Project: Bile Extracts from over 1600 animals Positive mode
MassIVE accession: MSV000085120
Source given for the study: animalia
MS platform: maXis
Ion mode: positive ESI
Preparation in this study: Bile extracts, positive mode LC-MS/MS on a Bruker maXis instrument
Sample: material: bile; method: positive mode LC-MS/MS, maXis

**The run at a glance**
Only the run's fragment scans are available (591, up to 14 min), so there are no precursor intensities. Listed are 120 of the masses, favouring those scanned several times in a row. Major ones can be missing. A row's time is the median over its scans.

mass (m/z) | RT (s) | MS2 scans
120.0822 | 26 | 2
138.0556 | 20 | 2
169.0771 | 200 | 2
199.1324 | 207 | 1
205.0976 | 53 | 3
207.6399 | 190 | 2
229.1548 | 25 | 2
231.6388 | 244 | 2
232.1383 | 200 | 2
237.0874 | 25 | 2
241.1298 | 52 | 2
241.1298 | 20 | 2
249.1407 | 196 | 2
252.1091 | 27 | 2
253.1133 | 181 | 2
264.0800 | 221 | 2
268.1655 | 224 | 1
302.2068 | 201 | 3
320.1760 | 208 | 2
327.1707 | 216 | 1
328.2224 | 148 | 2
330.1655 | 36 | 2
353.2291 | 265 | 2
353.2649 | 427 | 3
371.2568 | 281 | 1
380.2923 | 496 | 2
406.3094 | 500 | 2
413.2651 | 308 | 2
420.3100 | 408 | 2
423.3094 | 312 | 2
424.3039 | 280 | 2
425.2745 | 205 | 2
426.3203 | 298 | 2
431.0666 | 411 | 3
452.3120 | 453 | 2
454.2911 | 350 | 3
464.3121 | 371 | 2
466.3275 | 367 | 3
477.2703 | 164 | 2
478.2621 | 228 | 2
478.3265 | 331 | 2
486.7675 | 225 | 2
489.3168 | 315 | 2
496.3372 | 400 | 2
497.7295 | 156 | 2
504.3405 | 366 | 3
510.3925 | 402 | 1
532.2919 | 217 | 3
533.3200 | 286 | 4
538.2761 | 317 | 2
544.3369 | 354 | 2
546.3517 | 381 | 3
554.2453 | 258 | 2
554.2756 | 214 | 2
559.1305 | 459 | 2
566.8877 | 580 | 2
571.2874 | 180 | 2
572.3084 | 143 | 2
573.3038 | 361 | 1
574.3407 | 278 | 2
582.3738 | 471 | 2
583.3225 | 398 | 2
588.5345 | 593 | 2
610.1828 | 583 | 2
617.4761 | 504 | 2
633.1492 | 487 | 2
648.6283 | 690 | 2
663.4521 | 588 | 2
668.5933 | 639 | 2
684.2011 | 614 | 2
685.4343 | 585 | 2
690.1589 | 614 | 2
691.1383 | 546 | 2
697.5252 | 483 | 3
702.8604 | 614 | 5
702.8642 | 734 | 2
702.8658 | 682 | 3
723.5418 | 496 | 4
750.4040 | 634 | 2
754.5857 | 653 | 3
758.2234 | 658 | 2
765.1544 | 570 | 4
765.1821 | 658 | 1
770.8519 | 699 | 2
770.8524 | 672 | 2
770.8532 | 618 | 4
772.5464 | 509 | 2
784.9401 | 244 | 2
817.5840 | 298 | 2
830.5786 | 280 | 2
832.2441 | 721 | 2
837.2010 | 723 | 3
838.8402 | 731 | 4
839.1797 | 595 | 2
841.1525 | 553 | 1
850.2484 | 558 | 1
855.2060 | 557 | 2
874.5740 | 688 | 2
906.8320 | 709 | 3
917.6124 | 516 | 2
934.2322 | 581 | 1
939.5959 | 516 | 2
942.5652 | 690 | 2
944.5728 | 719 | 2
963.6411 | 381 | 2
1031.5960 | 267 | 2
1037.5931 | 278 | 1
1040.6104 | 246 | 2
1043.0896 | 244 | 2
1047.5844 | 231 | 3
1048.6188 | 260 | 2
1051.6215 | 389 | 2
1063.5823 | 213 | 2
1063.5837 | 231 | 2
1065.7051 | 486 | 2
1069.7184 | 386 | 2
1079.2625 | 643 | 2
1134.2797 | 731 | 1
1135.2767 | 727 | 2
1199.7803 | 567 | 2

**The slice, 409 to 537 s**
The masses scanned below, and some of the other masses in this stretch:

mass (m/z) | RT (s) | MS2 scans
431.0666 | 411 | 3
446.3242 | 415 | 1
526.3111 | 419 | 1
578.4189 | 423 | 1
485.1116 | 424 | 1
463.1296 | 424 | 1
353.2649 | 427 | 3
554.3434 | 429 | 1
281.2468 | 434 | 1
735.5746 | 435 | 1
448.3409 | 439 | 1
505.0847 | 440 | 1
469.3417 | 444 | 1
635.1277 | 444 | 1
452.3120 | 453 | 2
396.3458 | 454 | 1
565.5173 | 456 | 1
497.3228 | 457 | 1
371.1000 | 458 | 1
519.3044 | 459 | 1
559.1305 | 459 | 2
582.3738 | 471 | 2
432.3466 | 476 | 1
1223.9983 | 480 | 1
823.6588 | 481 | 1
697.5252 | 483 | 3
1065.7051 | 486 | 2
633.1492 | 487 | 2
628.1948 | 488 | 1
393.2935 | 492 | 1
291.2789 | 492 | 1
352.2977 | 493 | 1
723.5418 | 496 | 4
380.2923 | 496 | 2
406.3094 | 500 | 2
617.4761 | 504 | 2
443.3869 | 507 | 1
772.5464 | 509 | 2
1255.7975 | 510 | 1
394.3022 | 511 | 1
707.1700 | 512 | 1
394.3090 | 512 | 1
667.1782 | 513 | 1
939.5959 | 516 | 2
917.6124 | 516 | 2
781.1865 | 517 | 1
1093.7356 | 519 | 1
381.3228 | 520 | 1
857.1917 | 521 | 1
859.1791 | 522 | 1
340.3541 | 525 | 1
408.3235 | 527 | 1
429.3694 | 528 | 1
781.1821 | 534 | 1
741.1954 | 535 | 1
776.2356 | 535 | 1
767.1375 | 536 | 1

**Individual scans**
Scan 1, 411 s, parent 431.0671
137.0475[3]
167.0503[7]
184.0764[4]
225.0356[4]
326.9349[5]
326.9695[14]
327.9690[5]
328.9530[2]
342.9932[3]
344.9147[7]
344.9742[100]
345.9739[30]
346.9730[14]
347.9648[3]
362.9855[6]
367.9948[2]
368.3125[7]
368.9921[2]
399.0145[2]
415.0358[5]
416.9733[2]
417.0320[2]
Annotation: Reads as inorganic or metal-containing ion.

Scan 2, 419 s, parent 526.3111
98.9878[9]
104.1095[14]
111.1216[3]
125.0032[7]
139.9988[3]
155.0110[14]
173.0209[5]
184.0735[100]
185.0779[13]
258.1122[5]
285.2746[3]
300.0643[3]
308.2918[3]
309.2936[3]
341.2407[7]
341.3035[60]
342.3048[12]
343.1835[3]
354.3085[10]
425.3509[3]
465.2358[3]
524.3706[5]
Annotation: Tentatively the lipid LPS 18:0 (C24H48NO9P, [M+H]+).
Assigned peaks:
  155.0110 C3H8O5P+
  173.0209 C3H10O6P+
  184.0735 C5H15NO4P+
  341.3035 C21H41O3+

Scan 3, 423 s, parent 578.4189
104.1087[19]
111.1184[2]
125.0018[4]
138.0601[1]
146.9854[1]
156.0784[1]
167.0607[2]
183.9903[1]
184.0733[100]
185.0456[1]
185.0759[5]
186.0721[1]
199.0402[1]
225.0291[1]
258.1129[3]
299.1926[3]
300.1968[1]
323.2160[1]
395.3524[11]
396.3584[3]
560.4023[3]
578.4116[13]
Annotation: Lipid: LPC 22:1 (C30H60NO7P, [M+H]+).
Assigned peaks:
  104.1087 C5H14NO+
  184.0733 C5H15NO4P+
  395.3524 C25H47O3+

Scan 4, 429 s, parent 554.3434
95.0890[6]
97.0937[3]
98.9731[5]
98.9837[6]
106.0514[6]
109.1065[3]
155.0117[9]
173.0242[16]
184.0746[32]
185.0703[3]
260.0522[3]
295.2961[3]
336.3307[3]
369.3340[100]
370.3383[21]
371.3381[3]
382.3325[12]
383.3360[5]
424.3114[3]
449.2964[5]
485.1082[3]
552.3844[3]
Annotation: Probably LPS 20:0, C26H52NO9P, as [M+H]+.
Assigned peaks:
  98.9837 H4O4P+
  106.0514 C3H8NO3+
  369.3340 C23H45O3+
  382.3325 C23H44NO3+

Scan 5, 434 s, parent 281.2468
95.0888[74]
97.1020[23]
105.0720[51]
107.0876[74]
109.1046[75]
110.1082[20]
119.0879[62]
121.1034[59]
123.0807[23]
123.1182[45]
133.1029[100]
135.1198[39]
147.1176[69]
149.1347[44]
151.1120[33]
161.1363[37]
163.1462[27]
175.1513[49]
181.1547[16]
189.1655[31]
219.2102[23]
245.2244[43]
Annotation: The ion is C18H33O2+. This scan alone may not settle the call. Some main peaks are unassigned, so the spectrum may be mixed.

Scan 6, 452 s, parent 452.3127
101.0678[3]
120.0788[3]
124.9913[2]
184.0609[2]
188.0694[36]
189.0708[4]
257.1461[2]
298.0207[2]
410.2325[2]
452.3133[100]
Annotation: Likely formula C27H43NO3 ([M+Na]+, ion C27H43NNaO3+). This ion alone may not settle the call.
Assigned peaks:
  120.0788 C6H11NNa+
  188.0694 C9H11NNaO2+
  452.3133 precursor

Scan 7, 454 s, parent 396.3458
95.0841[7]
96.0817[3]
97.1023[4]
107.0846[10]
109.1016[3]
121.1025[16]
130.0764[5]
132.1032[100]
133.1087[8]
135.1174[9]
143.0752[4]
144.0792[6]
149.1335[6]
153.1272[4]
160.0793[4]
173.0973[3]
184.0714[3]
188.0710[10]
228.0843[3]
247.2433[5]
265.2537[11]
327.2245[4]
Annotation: Likely formula C24H45NO3 ([M+H]+, ion C24H46NO3+).
Assigned peaks:
  107.0846 C8H11+
  121.1025 C9H13+
  132.1032 C6H14NO2+
  135.1174 C10H15+
  149.1335 C11H17+
  247.2433 C18H31+
  265.2537 C18H33O+

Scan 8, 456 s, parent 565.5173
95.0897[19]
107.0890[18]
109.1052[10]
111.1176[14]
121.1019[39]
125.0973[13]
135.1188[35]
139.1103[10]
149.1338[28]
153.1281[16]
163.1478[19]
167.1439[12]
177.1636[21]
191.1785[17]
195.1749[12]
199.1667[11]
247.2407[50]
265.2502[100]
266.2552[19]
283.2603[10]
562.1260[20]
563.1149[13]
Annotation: The ion is C36H69O4+. Class: Fatty Acyls.
Assigned peaks:
  111.1176 C8H15+
  121.1019 C9H13+
  125.0973 C8H13O+
  135.1188 C10H15+
  149.1338 C11H17+
  153.1281 C10H17O+
  163.1478 C12H19+
  167.1439 C11H19O+
  177.1636 C13H21+
  191.1785 C14H23+
  195.1749 C13H23O+
  247.2407 C18H31+

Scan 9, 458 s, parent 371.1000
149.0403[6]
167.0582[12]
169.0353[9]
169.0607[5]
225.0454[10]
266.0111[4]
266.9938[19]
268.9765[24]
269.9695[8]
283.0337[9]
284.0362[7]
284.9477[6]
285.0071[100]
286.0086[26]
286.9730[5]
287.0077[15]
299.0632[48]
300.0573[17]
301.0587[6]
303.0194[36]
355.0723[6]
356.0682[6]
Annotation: Reads as siloxane background ion.

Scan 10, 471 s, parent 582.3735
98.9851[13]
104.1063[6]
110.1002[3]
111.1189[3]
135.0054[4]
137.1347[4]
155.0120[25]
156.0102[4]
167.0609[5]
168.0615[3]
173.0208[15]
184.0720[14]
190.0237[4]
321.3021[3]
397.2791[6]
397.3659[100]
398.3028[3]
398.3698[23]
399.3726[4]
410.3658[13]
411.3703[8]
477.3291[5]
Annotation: Tentatively the lipid PS O-22:0 (C28H56NO9P, [M+H]+). This scan alone may not settle the call.
Assigned peaks:
  98.9851 H4O4P+
  104.1063 C5H14NO+
  173.0208 C3H10O6P+
  397.3659 C25H49O3+
  410.3658 C25H48NO3+

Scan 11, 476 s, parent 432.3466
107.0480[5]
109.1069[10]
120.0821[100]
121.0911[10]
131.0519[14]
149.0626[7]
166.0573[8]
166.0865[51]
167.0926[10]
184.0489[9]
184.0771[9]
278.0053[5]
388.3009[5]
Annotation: [M+H]+ of C27H45NO3; a weak lead is N-Stearoyl phenylalanine, CCCCCCCCCCCCCCCCCC(=O)NC(Cc1ccccc1)C(=O)O or something close to it.
Assigned peaks:
  107.0480 C7H7O+
  120.0821 C8H10N+
  166.0865 C9H12NO2+
  184.0771 C12H10NO+

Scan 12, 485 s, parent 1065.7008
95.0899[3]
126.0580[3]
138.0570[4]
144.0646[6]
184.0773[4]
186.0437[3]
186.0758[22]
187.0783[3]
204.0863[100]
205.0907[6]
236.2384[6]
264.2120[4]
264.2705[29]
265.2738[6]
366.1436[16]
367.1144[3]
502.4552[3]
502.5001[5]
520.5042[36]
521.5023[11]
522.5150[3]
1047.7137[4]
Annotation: [M+H]+ of C54H100N2O18; a weak lead is CCCCCCCCCCCCCC=CC(O)C(COC1OC(CO)C(OC2OC(CO)C(O)C(OC3OC(CO)C(O)C(O)C3NC(C)=O)C2O)C(O)C1O)NC(=O)CCCCCCCCCCCCCCC or something close to it. This scan alone may not settle the call.
Ranked candidates for C54H100N2O18 [M+H]+:
  16% CCCCCCCCCCCCCC=CC(O)C(COC1OC(CO)C(OC2OC(CO)C(O)C(OC3OC(CO)C(O)C(O)C3NC(C)=O)C2O)C(O)C1O)NC(=O)CCCCCCCCCCCCCCC
  15% GA2 d18:1/16:0, CCCCCCCCCCCCCC=CC(O)C(COC1OC(CO)C(OC2OC(CO)C(OC3OC(CO)C(O)C(O)C3NC(C)=O)C(O)C2O)C(O)C1O)NC(=O)CCCCCCCCCCCCCCC
  69% none of these
Assigned peaks:
  144.0646 C6H10NO3+
  184.0773 C12H10NO+
  186.0758 C8H12NO4+
  204.0863 C8H14NO5+
  236.2384 C16H30N+
  264.2705 C18H34N+
  502.5001 C34H64NO+

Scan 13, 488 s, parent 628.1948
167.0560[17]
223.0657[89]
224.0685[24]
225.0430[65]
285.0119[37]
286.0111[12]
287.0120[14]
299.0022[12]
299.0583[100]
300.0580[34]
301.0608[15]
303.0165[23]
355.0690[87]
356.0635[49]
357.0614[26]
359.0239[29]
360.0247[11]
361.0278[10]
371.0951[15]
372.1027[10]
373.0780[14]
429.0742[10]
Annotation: Reads as siloxane background ion.

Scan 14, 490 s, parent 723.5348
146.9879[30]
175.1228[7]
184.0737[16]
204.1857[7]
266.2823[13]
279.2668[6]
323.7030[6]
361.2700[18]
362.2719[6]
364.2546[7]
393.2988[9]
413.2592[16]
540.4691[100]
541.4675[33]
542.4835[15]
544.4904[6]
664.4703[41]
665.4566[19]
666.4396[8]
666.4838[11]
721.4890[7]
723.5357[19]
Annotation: Likely formula C39H77N2O6P ([M+Na]+, ion C39H77N2NaO6P+). This scan alone may not settle the call.
Assigned peaks:
  175.1228 C11H15N2+
  664.4703 C36H68NNaO6P+ (C3H9N lost)
  666.4838 C36H70NNaO6P+ (C3H7N lost)
  723.5357 precursor

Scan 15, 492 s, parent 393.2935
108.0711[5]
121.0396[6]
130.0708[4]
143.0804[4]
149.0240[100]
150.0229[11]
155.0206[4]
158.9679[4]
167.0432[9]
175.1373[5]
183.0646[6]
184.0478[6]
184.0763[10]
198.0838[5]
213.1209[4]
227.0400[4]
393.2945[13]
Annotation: Best ion formula, uncertain: C22H42NaO4+. This scan alone may not settle the call.

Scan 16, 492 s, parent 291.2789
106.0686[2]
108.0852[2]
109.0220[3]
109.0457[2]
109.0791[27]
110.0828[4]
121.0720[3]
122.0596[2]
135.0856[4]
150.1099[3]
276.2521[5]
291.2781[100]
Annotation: Best ion formula, uncertain: C19H35N2+. This scan alone may not settle the call.

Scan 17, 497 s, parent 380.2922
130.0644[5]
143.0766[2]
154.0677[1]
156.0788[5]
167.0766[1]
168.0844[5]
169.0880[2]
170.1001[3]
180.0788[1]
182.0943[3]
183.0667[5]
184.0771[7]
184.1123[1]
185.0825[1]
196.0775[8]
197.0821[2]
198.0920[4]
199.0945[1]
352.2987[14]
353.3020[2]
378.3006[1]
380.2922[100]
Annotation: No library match. Formula candidates: C19H43NO4P+, score 0.81. Top candidate: [M+H]+ of C19H42NO4P. Under C19H43NO4P+: peaks explained: 352.2987 C18H43NO3P+, 182.0943 C6H17NO3P+, 180.0788 C6H15NO3P+, 156.0788 C4H15NO3P+. Neutral losses: CO to 352.2987.

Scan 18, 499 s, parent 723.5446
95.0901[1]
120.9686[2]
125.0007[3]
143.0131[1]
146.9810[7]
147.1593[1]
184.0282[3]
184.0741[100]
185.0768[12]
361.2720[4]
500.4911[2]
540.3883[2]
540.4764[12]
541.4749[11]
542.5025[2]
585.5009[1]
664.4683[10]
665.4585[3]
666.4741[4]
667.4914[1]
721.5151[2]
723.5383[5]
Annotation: Best ion formula, uncertain: C39H77N2NaO6P+.
Assigned peaks:
  664.4683 C36H68NNaO6P+ (C3H9N lost)
  723.5383 precursor

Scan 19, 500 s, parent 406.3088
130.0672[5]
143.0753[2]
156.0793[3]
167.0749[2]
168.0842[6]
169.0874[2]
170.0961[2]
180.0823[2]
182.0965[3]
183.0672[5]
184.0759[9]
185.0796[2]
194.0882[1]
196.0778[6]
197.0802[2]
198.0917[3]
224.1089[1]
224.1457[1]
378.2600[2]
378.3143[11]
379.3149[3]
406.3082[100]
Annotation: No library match. Formula candidates: C21H45NO4P+, score 0.73. Top candidate: [M+H]+ of C21H44NO4P. Under C21H45NO4P+: assigned ions: 378.3143 C20H45NO3P+, 156.0793 C4H15NO3P+. Neutral losses: CO to 378.3143.

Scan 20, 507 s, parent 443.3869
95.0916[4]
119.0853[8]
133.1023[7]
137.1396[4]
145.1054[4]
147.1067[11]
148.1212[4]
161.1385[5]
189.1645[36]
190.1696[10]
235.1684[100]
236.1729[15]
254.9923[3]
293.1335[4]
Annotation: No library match. Formula candidates: C30H51O2+, score 0.70; C25H51N2O4+, score 0.09. Under C30H51O2+: fragments: 235.1684 C15H23O2+, 189.1645 C14H21+, 133.1023 C10H13+, 119.0853 C9H11+.

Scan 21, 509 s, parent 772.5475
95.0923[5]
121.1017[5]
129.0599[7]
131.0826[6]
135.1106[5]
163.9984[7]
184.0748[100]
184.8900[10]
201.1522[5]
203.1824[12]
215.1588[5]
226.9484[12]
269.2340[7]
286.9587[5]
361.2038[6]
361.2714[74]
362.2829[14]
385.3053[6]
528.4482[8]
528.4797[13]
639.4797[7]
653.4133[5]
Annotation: Tentatively the lipid PC 34:3;O (C42H78NO9P, [M+H]+).
Assigned peaks:
  121.1017 C9H13+
  361.2038 C21H29O5+
  528.4797 C35H62NO2+

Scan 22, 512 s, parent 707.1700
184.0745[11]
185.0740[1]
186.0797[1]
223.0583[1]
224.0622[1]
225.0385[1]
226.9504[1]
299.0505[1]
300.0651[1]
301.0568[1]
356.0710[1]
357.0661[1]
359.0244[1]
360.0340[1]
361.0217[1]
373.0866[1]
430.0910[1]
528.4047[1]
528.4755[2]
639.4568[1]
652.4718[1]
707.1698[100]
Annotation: Reads as siloxane background ion. This scan alone may not settle the call.

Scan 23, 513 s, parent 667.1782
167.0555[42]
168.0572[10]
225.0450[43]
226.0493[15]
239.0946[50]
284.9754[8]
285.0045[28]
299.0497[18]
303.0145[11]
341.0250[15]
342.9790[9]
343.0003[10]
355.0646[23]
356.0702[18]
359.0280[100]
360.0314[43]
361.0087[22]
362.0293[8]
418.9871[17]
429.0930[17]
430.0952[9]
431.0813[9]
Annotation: Reads as siloxane background ion.

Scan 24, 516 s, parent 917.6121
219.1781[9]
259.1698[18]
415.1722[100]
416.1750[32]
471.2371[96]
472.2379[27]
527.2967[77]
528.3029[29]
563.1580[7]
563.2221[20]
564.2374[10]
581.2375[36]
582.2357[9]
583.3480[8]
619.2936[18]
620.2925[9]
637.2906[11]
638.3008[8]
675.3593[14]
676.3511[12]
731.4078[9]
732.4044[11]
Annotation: Tentatively CC(C)(C)c1cc(CCC(=O)OCC(CO)(COC(=O)CCc2cc(C(C)(C)C)c(O)c(C(C)(C)C)c2)COC(=O)CCc2cc(C(C)(C)C)c(O)c(C(C)(C)C)c2)cc(C(C)(C)C)c1O (C56H84O10, [M+H]+). This scan alone may not settle the call.
Ranked candidates for C56H84O10 [M+H]+:
  68% CC(C)(C)c1cc(CCC(=O)OCC(CO)(COC(=O)CCc2cc(C(C)(C)C)c(O)c(C(C)(C)C)c2)COC(=O)CCc2cc(C(C)(C)C)c(O)c(C(C)(C)C)c2)cc(C(C)(C)C)c1O
  32% none of these
Assigned peaks:
  259.1698 C17H23O2+
  415.1722 C30H23O2+
  581.2375 C32H37O10+
  619.2936 C36H43O9+
  675.3593 C40H51O9+

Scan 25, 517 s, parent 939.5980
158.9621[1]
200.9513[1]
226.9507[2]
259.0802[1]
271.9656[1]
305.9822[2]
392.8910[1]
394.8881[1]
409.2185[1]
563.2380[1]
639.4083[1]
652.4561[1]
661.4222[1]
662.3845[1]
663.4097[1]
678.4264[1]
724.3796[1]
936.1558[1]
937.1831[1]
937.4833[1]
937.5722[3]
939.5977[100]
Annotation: Appears at about the same time as scan 24, and together they fit one molecule, C56H84O10, as [M+H]+ there and [M+Na]+ here. Without that clue: Best ion formula, uncertain: C51H88O13P+. This scan alone may not settle the call.

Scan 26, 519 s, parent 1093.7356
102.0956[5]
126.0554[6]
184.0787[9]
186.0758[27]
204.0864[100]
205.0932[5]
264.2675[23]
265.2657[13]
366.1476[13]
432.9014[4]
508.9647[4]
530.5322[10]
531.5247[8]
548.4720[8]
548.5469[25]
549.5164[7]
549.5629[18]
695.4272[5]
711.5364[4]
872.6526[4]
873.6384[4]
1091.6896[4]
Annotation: Likely formula C56H104N2O18 ([M+H]+, ion C56H105N2O18+).
Ranked candidates for C56H104N2O18 [M+H]+:
  29% GA2 d18:1/18:0, CCCCCCCCCCCCCC=CC(O)C(COC1OC(CO)C(OC2OC(CO)C(OC3OC(CO)C(O)C(O)C3NC(C)=O)C(O)C2O)C(O)C1O)NC(=O)CCCCCCCCCCCCCCCCC
  12% GA2 d20:0/16:1, CCCCCCC=CCCCCCCCC(=O)NC(COC1OC(CO)C(OC2OC(CO)C(OC3OC(CO)C(O)C(O)C3NC(C)=O)C(O)C2O)C(O)C1O)C(O)CCCCCCCCCCCCCCCCC
  7% CCCCCCCCCCCCCC=CC(O)C(COC1OC(CO)C(OC2OC(CO)C(O)C(OC3OC(CO)C(O)C(O)C3NC(C)=O)C2O)C(O)C1O)NC(=O)CCCCCCCCCCCCCCCCC
  5% GA2 d18:0/18:1, CCCCCCC=CCCCCCCCCCC(=O)NC(COC1OC(CO)C(OC2OC(CO)C(OC3OC(CO)C(O)C(O)C3NC(C)=O)C(O)C2O)C(O)C1O)C(O)CCCCCCCCCCCCCCC
  47% none of these
Assigned peaks:
  126.0554 C6H8NO2+
  186.0758 C8H12NO4+
  204.0864 C8H14NO5+
  264.2675 C18H34N+
  265.2657 C17H33N2+
  695.4272 C34H63O14+
  872.6526 C48H90NO12+

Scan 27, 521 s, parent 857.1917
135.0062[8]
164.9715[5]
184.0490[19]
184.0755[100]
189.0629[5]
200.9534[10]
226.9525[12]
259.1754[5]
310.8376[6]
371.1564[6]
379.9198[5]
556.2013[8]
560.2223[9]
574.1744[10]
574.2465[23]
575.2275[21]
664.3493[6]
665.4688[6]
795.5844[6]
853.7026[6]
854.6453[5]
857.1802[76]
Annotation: Reads as siloxane background ion. This scan alone may not settle the call.

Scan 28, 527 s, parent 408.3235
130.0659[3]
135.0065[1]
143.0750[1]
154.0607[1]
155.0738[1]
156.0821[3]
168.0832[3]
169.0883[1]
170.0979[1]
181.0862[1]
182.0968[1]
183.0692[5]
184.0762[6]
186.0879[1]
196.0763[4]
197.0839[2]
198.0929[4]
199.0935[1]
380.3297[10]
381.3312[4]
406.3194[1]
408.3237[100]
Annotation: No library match. Formula: undetermined. Neutral losses: CO to 380.3297. Fragments with one fitting formula: 156.0821 C11H10N+, 130.0659 C9H8N+. Possible markers: 130.0659 (indole methylene).

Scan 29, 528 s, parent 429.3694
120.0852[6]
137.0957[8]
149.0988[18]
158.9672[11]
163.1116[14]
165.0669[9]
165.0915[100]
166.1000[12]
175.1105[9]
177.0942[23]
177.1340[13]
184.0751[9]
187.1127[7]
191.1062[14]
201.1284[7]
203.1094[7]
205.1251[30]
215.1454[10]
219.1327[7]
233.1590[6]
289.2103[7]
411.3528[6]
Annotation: Best ion formula, uncertain: C29H49O2+.
Assigned peaks:
  137.0957 C9H13O+
  163.1116 C11H15O+
  165.0915 C10H13O2+
  187.1127 C13H15O+
  191.1062 C12H15O2+
  201.1284 C14H17O+
  215.1454 C15H19O+

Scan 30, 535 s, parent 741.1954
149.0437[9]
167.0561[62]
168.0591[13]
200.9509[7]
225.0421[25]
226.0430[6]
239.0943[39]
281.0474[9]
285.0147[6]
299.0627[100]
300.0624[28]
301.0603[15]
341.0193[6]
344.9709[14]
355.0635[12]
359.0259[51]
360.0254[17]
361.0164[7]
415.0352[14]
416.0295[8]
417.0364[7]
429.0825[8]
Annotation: Reads as siloxane background ion.

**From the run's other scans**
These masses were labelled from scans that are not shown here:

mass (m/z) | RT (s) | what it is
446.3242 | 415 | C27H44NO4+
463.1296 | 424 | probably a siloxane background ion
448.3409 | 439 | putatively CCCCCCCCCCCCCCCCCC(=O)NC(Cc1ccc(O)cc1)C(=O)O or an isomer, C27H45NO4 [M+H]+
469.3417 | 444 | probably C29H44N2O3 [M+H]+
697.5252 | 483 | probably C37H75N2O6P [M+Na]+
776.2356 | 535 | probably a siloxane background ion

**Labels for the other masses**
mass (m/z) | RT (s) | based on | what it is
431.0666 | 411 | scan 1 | probably an inorganic or metal-containing ion
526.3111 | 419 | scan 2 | tentatively LPS 18:0, C24H48NO9P [M+H]+
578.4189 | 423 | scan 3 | LPC 22:1, C30H60NO7P [M+H]+
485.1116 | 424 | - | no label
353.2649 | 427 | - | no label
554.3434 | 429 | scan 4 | likely LPS 20:0, C26H52NO9P [M+H]+
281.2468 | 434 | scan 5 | probably C18H33O2+ (the spectrum may be mixed)
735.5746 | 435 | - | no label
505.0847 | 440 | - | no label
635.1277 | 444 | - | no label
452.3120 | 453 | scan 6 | probably C27H43NO3 [M+Na]+
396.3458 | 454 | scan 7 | probably C24H45NO3 [M+H]+
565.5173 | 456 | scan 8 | C36H69O4+
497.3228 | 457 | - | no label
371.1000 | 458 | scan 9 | probably a siloxane background ion
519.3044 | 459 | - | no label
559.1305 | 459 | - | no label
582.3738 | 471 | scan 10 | tentatively PS O-22:0, C28H56NO9P [M+H]+
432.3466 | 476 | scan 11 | tentatively N-Stearoyl phenylalanine or an isomer, C27H45NO3 [M+H]+
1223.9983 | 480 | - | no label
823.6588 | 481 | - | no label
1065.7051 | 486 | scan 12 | tentatively CCCCCCCCCCCCCC=CC(O)C(COC1OC(CO)C(OC2OC(CO)C(O)C(OC3OC(CO)C(O)C(O)C3NC(C)=O)C2O)C(O)C1O)NC(=O)CCCCCCCCCCCCCCC or an isomer, C54H100N2O18 [M+H]+
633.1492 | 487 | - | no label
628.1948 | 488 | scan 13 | probably a siloxane background ion
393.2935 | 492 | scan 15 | tentatively C22H42NaO4+
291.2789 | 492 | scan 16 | tentatively C19H35N2+
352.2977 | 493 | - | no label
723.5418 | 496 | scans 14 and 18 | probably C39H77N2O6P [M+Na]+
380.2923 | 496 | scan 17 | no label
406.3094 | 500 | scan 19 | no label
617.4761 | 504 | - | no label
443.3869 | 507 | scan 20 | no label
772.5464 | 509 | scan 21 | tentatively PC 34:3;O, C42H78NO9P [M+H]+
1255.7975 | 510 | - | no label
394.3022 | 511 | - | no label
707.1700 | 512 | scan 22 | probably a siloxane background ion
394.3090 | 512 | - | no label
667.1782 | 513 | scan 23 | probably a siloxane background ion
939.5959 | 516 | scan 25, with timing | tentatively C51H88O13P+, though it may just be [M+Na]+ of the molecule that gives 917.6124 (C56H84O10), usually a lab contaminant
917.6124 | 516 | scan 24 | tentatively CC(C)(C)c1cc(CCC(=O)OCC(CO)(COC(=O)CCc2cc(C(C)(C)C)c(O)c(C(C)(C)C)c2)COC(=O)CCc2cc(C(C)(C)C)c(O)c(C(C)(C)C)c2)cc(C(C)(C)C)c1O, C56H84O10 [M+H]+, usually a lab contaminant
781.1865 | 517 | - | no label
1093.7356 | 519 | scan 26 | probably C56H104N2O18 [M+H]+
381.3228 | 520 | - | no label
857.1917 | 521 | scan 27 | probably a siloxane background ion
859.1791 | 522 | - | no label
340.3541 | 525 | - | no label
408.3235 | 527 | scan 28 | no label
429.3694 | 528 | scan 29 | tentatively C29H49O2+
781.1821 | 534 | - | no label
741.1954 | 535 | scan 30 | probably a siloxane background ion
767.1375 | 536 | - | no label